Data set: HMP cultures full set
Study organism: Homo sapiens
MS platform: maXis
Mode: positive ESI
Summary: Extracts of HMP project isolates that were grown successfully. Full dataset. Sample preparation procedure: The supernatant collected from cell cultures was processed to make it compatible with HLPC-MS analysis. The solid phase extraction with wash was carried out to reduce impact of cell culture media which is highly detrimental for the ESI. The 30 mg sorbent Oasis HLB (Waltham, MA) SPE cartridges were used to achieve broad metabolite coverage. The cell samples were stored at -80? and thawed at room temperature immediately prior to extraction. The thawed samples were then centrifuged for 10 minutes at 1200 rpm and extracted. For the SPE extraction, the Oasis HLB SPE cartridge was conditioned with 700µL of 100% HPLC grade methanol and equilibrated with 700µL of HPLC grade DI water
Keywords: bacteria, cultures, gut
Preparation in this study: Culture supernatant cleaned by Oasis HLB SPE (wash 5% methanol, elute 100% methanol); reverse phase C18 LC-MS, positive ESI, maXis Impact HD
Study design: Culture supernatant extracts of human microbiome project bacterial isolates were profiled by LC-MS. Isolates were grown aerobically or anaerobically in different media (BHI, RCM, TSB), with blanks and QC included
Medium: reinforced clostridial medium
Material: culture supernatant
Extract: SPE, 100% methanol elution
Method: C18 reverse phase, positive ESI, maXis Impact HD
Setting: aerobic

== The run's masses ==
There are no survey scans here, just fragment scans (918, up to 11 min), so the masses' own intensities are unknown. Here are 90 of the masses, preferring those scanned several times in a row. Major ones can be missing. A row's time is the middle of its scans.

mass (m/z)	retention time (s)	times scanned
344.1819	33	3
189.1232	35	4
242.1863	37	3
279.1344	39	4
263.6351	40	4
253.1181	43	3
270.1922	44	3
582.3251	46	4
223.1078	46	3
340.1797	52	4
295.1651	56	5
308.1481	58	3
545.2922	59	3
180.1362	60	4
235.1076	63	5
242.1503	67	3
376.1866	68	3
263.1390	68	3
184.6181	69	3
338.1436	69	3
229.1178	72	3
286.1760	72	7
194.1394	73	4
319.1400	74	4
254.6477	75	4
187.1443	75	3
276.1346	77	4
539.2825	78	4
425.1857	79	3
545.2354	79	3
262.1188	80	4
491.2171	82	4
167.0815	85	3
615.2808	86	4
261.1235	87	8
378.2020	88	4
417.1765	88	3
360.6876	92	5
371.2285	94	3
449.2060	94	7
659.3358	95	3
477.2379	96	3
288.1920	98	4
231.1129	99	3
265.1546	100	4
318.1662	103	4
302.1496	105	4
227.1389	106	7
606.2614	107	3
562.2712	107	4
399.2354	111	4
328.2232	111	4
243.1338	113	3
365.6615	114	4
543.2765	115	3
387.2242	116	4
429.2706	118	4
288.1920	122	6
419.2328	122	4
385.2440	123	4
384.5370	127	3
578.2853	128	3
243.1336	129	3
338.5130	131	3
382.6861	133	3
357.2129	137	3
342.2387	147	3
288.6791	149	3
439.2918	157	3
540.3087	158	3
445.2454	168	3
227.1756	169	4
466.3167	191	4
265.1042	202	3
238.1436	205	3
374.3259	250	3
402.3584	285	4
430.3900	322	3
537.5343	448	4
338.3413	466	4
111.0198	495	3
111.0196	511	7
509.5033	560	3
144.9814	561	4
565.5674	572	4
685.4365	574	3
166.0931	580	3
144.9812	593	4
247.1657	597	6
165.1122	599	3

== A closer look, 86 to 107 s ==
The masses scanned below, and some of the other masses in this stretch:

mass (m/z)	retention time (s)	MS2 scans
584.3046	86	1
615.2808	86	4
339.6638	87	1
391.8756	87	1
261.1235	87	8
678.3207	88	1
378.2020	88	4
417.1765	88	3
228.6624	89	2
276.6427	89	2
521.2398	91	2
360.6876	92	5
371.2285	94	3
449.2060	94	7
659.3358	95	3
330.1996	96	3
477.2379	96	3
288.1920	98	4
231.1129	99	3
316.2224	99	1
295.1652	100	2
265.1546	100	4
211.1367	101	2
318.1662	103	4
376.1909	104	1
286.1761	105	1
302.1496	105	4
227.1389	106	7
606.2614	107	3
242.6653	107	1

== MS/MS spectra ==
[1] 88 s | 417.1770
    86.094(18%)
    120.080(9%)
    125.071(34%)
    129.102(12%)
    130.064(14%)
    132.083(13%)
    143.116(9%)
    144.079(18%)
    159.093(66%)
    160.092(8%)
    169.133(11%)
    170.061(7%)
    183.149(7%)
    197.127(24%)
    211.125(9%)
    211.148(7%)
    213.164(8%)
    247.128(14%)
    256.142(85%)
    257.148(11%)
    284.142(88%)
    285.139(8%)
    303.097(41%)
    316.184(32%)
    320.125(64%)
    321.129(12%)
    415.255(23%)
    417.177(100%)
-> [M+H]+ of C20H24N4O6; probably O=C(O)CC(NC(=O)C(Cc1c[nH]c2ccccc12)NC(=O)C1CCCN1)C(=O)O or a near isomer. Confidence 0.77.
Peaks: 417.177: C20H25N4O6+ precursor; 303.097: C15H15N2O5+ loss of C5H10N2O; 284.142: C18H20O3+•; 256.142: C15H18N3O+ loss of C5H7NO5; 247.128: C10H19N2O5+ loss of C10H6N2O; 213.164: C16H21+; 211.148: C16H19+; 197.127: C10H17N2O2+; 183.149: C10H19N2O+; 169.133: C9H17N2O+; 130.064: C9H8N+; 125.071: C6H9N2O+

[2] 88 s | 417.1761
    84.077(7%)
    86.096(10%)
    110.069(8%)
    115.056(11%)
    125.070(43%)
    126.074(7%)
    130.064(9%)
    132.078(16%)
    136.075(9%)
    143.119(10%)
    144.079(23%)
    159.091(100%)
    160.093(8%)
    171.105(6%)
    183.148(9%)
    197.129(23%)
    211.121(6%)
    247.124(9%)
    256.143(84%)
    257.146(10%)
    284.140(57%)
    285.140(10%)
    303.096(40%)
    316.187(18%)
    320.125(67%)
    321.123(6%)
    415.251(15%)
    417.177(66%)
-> [M+H]+ of C20H24N4O6; probably O=C(O)CC(NC(=O)C(Cc1c[nH]c2ccccc12)NC(=O)C1CCCN1)C(=O)O or a near isomer. Confidence 0.77.
Peaks: 417.177: C20H25N4O6+ precursor; 321.123: C19H17N2O3+; 316.187: C17H24N4O2+•; 303.096: C15H15N2O5+ loss of C5H10N2O; 256.143: C15H18N3O+ loss of C5H7NO5; 211.121: C14H15N2+; 197.129: C10H17N2O2+; 183.148: C10H19N2O+; 159.091: C10H11N2+; 144.079: C10H10N+; 136.075: C8H10NO+; 130.064: C9H8N+; 125.070: C6H9N2O+; 86.096: C5H12N+

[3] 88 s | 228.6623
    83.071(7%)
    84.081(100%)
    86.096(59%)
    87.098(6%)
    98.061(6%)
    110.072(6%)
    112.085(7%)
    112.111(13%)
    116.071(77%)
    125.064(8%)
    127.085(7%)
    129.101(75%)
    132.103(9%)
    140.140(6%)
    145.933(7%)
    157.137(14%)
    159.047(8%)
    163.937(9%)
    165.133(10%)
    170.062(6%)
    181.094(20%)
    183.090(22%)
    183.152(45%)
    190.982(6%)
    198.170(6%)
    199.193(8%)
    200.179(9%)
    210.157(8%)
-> No annotation.

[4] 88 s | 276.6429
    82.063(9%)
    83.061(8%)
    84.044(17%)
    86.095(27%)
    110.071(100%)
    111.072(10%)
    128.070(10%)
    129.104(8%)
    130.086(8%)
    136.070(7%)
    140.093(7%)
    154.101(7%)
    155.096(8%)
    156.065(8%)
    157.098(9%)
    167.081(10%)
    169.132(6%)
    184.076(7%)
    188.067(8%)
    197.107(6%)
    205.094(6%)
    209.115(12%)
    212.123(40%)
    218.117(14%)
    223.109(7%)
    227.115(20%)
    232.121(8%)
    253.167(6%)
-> Unassigned.

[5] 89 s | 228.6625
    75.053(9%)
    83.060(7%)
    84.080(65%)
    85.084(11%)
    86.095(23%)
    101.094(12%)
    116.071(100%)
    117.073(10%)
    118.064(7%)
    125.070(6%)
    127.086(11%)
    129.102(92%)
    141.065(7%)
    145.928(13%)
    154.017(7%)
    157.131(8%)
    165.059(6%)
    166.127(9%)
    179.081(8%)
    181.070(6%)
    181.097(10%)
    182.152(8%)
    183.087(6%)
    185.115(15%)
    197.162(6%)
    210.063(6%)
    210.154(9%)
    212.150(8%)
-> No annotation.

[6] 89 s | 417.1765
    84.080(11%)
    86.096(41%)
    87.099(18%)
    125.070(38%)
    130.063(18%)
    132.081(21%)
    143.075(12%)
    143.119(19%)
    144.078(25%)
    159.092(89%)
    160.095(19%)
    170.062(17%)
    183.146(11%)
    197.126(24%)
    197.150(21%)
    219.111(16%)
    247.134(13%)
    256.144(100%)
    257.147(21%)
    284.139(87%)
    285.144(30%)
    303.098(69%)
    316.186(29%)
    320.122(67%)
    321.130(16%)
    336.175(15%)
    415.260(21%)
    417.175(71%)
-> [M+H]+ of C20H24N4O6; probably O=C(O)CC(NC(=O)C(Cc1c[nH]c2ccccc12)NC(=O)C1CCCN1)C(=O)O or a near isomer. Confidence 0.76.
Peaks: 417.175: C20H25N4O6+ precursor; 320.122: C15H18N3O5+ loss of C5H7NO; 303.098: C15H15N2O5+ loss of C5H10N2O; 284.139: C16H18N3O2+ loss of C4H7NO4; 256.144: C15H18N3O+ loss of C5H7NO5; 247.134: C18H17N+•; 219.111: C12H15N2O2+ loss of C8H10N2O4; 159.092: C10H11N2+; 132.081: C9H10N+; 125.070: C6H9N2O+; 86.096: C5H12N+; 84.080: C5H10N+

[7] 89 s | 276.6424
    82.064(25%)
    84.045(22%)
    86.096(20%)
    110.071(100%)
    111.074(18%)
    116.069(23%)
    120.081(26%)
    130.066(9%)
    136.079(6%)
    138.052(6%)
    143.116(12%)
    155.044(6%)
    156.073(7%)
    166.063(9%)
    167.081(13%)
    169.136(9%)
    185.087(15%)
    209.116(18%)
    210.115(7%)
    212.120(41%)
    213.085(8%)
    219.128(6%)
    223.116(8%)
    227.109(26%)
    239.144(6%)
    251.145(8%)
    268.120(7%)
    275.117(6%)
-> Unknown.

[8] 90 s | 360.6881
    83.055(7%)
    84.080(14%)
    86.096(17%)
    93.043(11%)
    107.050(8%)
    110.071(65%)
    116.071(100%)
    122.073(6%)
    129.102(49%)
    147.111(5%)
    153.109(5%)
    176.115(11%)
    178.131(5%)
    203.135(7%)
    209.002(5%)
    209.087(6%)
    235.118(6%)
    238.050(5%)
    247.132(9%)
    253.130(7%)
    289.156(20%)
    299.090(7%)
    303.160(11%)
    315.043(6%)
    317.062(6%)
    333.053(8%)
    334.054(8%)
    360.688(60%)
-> Low-mass fragments fit 147.111 C6H15N2O2+, 116.071 C5H10NO2+, 86.096 C5H12N+, 84.080 C5H10N+. Possible markers: 86.096 (leucine or isoleucine immonium).

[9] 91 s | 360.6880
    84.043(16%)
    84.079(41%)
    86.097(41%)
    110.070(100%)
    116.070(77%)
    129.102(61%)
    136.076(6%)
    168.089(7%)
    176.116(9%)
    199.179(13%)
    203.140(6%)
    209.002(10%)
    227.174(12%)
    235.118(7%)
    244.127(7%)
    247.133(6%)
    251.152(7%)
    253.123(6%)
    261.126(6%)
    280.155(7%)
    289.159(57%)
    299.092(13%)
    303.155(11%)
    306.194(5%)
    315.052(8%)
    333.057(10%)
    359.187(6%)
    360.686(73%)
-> Low-mass fragments fit 116.070 C5H10NO2+, 86.097 C5H12N+. Possible markers: 86.097 (leucine or isoleucine immonium).

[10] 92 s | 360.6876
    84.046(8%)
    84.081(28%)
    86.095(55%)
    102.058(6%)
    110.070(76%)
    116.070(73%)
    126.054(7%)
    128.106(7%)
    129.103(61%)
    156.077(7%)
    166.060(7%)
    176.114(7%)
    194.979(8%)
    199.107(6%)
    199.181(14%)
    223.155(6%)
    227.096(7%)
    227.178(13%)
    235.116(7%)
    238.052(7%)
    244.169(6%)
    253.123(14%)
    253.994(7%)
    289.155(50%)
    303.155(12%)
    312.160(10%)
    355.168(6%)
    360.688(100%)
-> Low-mass fragments fit 116.070 C5H10NO2+, 86.095 C5H12N+, 84.081 C5H10N+. Possible markers: 86.095 (leucine or isoleucine immonium), 84.081 (lysine or pipecolate immonium).

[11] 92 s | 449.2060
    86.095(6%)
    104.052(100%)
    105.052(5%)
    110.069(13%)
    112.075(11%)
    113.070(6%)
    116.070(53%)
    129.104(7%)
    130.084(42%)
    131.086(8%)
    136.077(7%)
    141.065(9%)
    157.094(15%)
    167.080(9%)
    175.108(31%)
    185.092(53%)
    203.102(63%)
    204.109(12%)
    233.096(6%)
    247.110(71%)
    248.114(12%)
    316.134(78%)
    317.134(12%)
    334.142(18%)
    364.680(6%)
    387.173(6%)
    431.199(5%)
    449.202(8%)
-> [M+H]+ of C18H32N4O7S; probably CSCCC(NC(=O)C(NC(=O)C(N)C(C)O)C(C)O)C(=O)N1CCCC1C(=O)O or a near isomer. Confidence 0.77. Class: Carboxylic acids and derivatives.
Peaks: 449.202: C18H33N4O7S+ precursor; 334.142: C13H24N3O5S+ loss of C5H9NO2; 317.134: C13H21N2O7+ loss of C5H12N2S; 247.110: C10H19N2O3S+; 203.102: C8H15N2O4+; 185.092: C8H13N2O3+; 175.108: C7H15N2O3+; 167.080: C8H11N2O2+; 141.065: C6H9N2O2+; 116.070: C5H10NO2+; 113.070: C5H9N2O+; 112.075: C6H10NO+; 104.052: C4H10NS+; 86.095: C5H12N+

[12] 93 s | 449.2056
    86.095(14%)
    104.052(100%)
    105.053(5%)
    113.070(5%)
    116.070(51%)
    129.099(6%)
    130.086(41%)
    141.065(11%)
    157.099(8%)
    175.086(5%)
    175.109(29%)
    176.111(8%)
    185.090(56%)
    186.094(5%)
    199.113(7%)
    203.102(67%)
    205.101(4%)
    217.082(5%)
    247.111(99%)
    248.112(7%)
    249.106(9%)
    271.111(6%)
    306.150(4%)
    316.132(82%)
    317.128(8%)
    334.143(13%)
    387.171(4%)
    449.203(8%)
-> [M+H]+ of C18H32N4O7S; probably CSCCC(NC(=O)C(NC(=O)C(N)C(C)O)C(C)O)C(=O)N1CCCC1C(=O)O or a near isomer. Confidence 0.77. Class: Carboxylic acids and derivatives.
Peaks: 449.203: C18H33N4O7S+ precursor; 387.171: C16H27N4O5S+ loss of C2H6O2; 317.128: C12H21N4O4S+ loss of C6H12O3; 316.132: C13H22N3O4S+ loss of C5H11NO3; 306.150: C17H24NO2S+; 271.111: C12H19N2O3S+ loss of C6H14N2O4; 249.106: C9H17N2O6+; 247.111: C10H19N2O3S+; 217.082: C8H13N2O5+; 203.102: C8H15N2O4+; 185.090: C8H13N2O3+; 175.109: C10H13N3+•; 175.086: C10H11N2O+; 141.065: C6H9N2O2+; 130.086: C6H12NO2+; 116.070: C5H10NO2+; 113.070: C5H9N2O+; 104.052: C4H10NS+; 86.095: C5H12N+

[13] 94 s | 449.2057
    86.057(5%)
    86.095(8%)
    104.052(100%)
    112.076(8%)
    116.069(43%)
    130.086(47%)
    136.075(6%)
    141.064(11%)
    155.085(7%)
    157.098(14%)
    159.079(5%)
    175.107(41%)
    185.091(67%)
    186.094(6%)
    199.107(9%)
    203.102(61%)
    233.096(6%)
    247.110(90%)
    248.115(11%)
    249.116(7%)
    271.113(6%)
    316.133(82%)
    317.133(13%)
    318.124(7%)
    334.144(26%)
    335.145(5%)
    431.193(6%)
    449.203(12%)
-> [M+H]+ of C18H32N4O7S; probably CSCCC(NC(=O)C(NC(=O)C(N)C(C)O)C(C)O)C(=O)N1CCCC1C(=O)O or a near isomer. Confidence 0.77. Class: Carboxylic acids and derivatives.
Peaks: 449.203: C18H33N4O7S+ precursor; 431.193: C18H31N4O6S+ loss of H2O; 318.124: C16H20N3O2S+; 317.133: C13H21N2O7+ loss of C5H12N2S; 247.110: C10H19N2O3S+; 203.102: C8H15N2O4+; 199.107: C9H15N2O3+; 185.091: C8H13N2O3+; 175.107: C7H15N2O3+; 155.085: C12H11+; 136.075: C8H10NO+; 130.086: C6H12NO2+; 116.069: C5H10NO2+; 112.076: C6H10NO+; 104.052: C4H10NS+; 86.095: C5H12N+

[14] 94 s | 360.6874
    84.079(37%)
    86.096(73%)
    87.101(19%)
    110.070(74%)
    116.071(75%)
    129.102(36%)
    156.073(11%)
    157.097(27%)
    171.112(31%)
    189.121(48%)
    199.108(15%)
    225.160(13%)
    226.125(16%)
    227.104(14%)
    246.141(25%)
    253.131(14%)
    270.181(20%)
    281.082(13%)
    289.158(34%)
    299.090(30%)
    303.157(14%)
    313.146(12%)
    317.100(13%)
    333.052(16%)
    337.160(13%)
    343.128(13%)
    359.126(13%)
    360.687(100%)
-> Low-mass fragments fit 116.071 C5H10NO2+, 86.096 C5H12N+. Possible markers: 86.096 (leucine or isoleucine immonium).

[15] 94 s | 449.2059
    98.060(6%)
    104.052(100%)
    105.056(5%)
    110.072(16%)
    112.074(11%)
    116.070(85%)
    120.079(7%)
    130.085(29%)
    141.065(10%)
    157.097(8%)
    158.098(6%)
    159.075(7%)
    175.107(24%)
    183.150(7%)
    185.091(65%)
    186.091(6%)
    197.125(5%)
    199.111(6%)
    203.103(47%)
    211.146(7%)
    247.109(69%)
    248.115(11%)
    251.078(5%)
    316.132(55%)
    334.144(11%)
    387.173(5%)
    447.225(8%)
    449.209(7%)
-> Tentatively CSCCC(NC(=O)C(NC(=O)C(N)C(C)O)C(C)O)C(=O)N1CCCC1C(=O)O or a related isomer (C18H32N4O7S, [M+H]+). Confidence 0.52. Class: Carboxylic acids and derivatives.
Peaks: 449.209: C18H33N4O7S+ precursor; 316.132: C13H22N3O4S+ loss of C5H11NO3; 251.078: C7H15N4O4S+ loss of C11H18O3; 247.109: C10H19N2O3S+; 211.146: C16H19+; 203.103: C8H15N2O4+; 199.111: C14H15O+; 197.125: C5H17N4O4+; 186.091: C12H12NO+; 185.091: C8H13N2O3+; 175.107: C7H15N2O3+; 159.075: C6H11N2O3+; 157.097: C7H13N2O2+; 141.065: C6H9N2O2+; 130.085: C6H12NO2+; 116.070: C5H10NO2+; 112.074: C6H10NO+; 104.052: C4H10NS+; 98.060: C5H8NO+

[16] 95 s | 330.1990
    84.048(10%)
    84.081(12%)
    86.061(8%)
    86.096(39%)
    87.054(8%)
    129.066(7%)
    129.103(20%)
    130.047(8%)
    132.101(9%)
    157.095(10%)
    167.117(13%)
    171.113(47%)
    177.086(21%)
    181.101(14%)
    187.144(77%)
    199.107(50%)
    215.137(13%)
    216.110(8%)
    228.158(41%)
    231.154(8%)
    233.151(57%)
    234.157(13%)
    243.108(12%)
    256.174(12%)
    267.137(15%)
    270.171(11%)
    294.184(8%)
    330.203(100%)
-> C15H28N3O5+; most likely C15H27N3O5 as [M+H]+. No structure assigned. Confidence 0.93.
Peaks: 243.108: C11H17NO5+•; 233.151: C13H19N3O+•; 228.158: C12H22NO3+ loss of C3H6N2O2; 215.137: C10H19N2O3+ loss of C5H9NO2; 199.107: C9H15N2O3+ loss of C6H13NO2; 187.144: C9H19N2O2+ loss of C6H9NO3; 181.101: C14H13+; 177.086: C6H13N2O4+ loss of C9H15NO; 171.113: C8H15N2O2+ loss of C7H13NO3; 167.117: C9H15N2O+ loss of C6H13NO4; 132.101: C6H14NO2+ loss of C9H14N2O3; 129.066: C5H9N2O2+; 87.054: C3H7N2O+; 86.096: C5H12N+; 84.081: C5H10N+

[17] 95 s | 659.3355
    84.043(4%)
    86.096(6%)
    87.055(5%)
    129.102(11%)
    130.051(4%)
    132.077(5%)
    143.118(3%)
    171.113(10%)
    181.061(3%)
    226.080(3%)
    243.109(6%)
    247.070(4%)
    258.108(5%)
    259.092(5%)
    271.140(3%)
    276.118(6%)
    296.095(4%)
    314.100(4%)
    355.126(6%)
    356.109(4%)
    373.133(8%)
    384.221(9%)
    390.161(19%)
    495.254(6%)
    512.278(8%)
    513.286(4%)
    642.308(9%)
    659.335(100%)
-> C27H47N8O11+; most likely C27H46N8O11 as [M+H]+. No structure assigned. A better scan would help confirm this. Confidence 0.84.
Peaks: 659.335: C27H47N8O11+ precursor; 642.308: C27H44N7O11+ loss of NH3; 513.286: C19H41N6O10+ loss of C8H6N2O; 390.161: C14H24N5O8+; 181.061: C8H9N2O3+; 171.113: C8H15N2O2+; 143.118: C7H15N2O+; 87.055: C3H7N2O+; 86.096: C5H12N+; 84.043: C4H6NO+

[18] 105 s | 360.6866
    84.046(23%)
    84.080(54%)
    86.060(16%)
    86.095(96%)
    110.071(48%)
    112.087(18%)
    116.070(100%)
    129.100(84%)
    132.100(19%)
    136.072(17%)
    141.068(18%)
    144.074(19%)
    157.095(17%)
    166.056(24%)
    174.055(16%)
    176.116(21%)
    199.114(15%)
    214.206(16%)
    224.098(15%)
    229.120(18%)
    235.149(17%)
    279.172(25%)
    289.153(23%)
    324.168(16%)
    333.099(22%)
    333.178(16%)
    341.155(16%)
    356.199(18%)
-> Low-mass fragments fit 116.070 C5H10NO2+, 86.095 C5H12N+, 86.060 C4H8NO+, 84.080 C5H10N+. Possible markers: 86.095 (leucine or isoleucine immonium), 84.080 (lysine or pipecolate immonium).

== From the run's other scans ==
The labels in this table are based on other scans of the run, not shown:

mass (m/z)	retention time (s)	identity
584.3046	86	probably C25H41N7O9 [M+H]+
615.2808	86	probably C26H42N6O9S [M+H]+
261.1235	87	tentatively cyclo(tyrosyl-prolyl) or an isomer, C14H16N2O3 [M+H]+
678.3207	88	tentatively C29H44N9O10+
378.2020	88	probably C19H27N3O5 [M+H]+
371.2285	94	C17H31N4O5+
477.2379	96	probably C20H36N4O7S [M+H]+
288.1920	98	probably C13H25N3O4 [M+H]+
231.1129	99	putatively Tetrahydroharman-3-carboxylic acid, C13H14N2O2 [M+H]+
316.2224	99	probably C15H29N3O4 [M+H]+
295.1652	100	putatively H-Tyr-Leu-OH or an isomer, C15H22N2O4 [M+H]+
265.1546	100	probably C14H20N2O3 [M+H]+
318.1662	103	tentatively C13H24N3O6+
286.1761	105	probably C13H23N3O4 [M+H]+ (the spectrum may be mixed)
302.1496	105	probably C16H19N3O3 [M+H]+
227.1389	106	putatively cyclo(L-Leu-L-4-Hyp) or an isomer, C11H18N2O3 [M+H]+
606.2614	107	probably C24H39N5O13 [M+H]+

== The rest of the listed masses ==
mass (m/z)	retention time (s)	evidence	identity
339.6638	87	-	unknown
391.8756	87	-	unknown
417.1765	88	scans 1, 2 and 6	likely O=C(O)CC(NC(=O)C(Cc1c[nH]c2ccccc12)NC(=O)C1CCCN1)C(=O)O or an isomer, C20H24N4O6 [M+H]+
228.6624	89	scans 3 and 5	unknown
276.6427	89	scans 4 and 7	unknown
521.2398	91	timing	probably [2M+H]+ of the molecule that gives 261.1235 (tentatively cyclo(tyrosyl-prolyl) or an isomer)
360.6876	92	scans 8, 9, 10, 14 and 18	unknown
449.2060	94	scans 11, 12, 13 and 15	likely CSCCC(NC(=O)C(NC(=O)C(N)C(C)O)C(C)O)C(=O)N1CCCC1C(=O)O or an isomer, C18H32N4O7S [M+H]+
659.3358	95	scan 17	probably C27H46N8O11 [M+H]+
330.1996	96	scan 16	probably C15H27N3O5 [M+H]+
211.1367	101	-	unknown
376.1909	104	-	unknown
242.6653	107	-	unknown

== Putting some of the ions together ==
- At 87 s, 2 masses probably come from one molecule, tentatively cyclo(tyrosyl-prolyl) or an isomer (C14H16N2O3): 261.1235 [M+H]+ and 521.2398 [2M+H]+.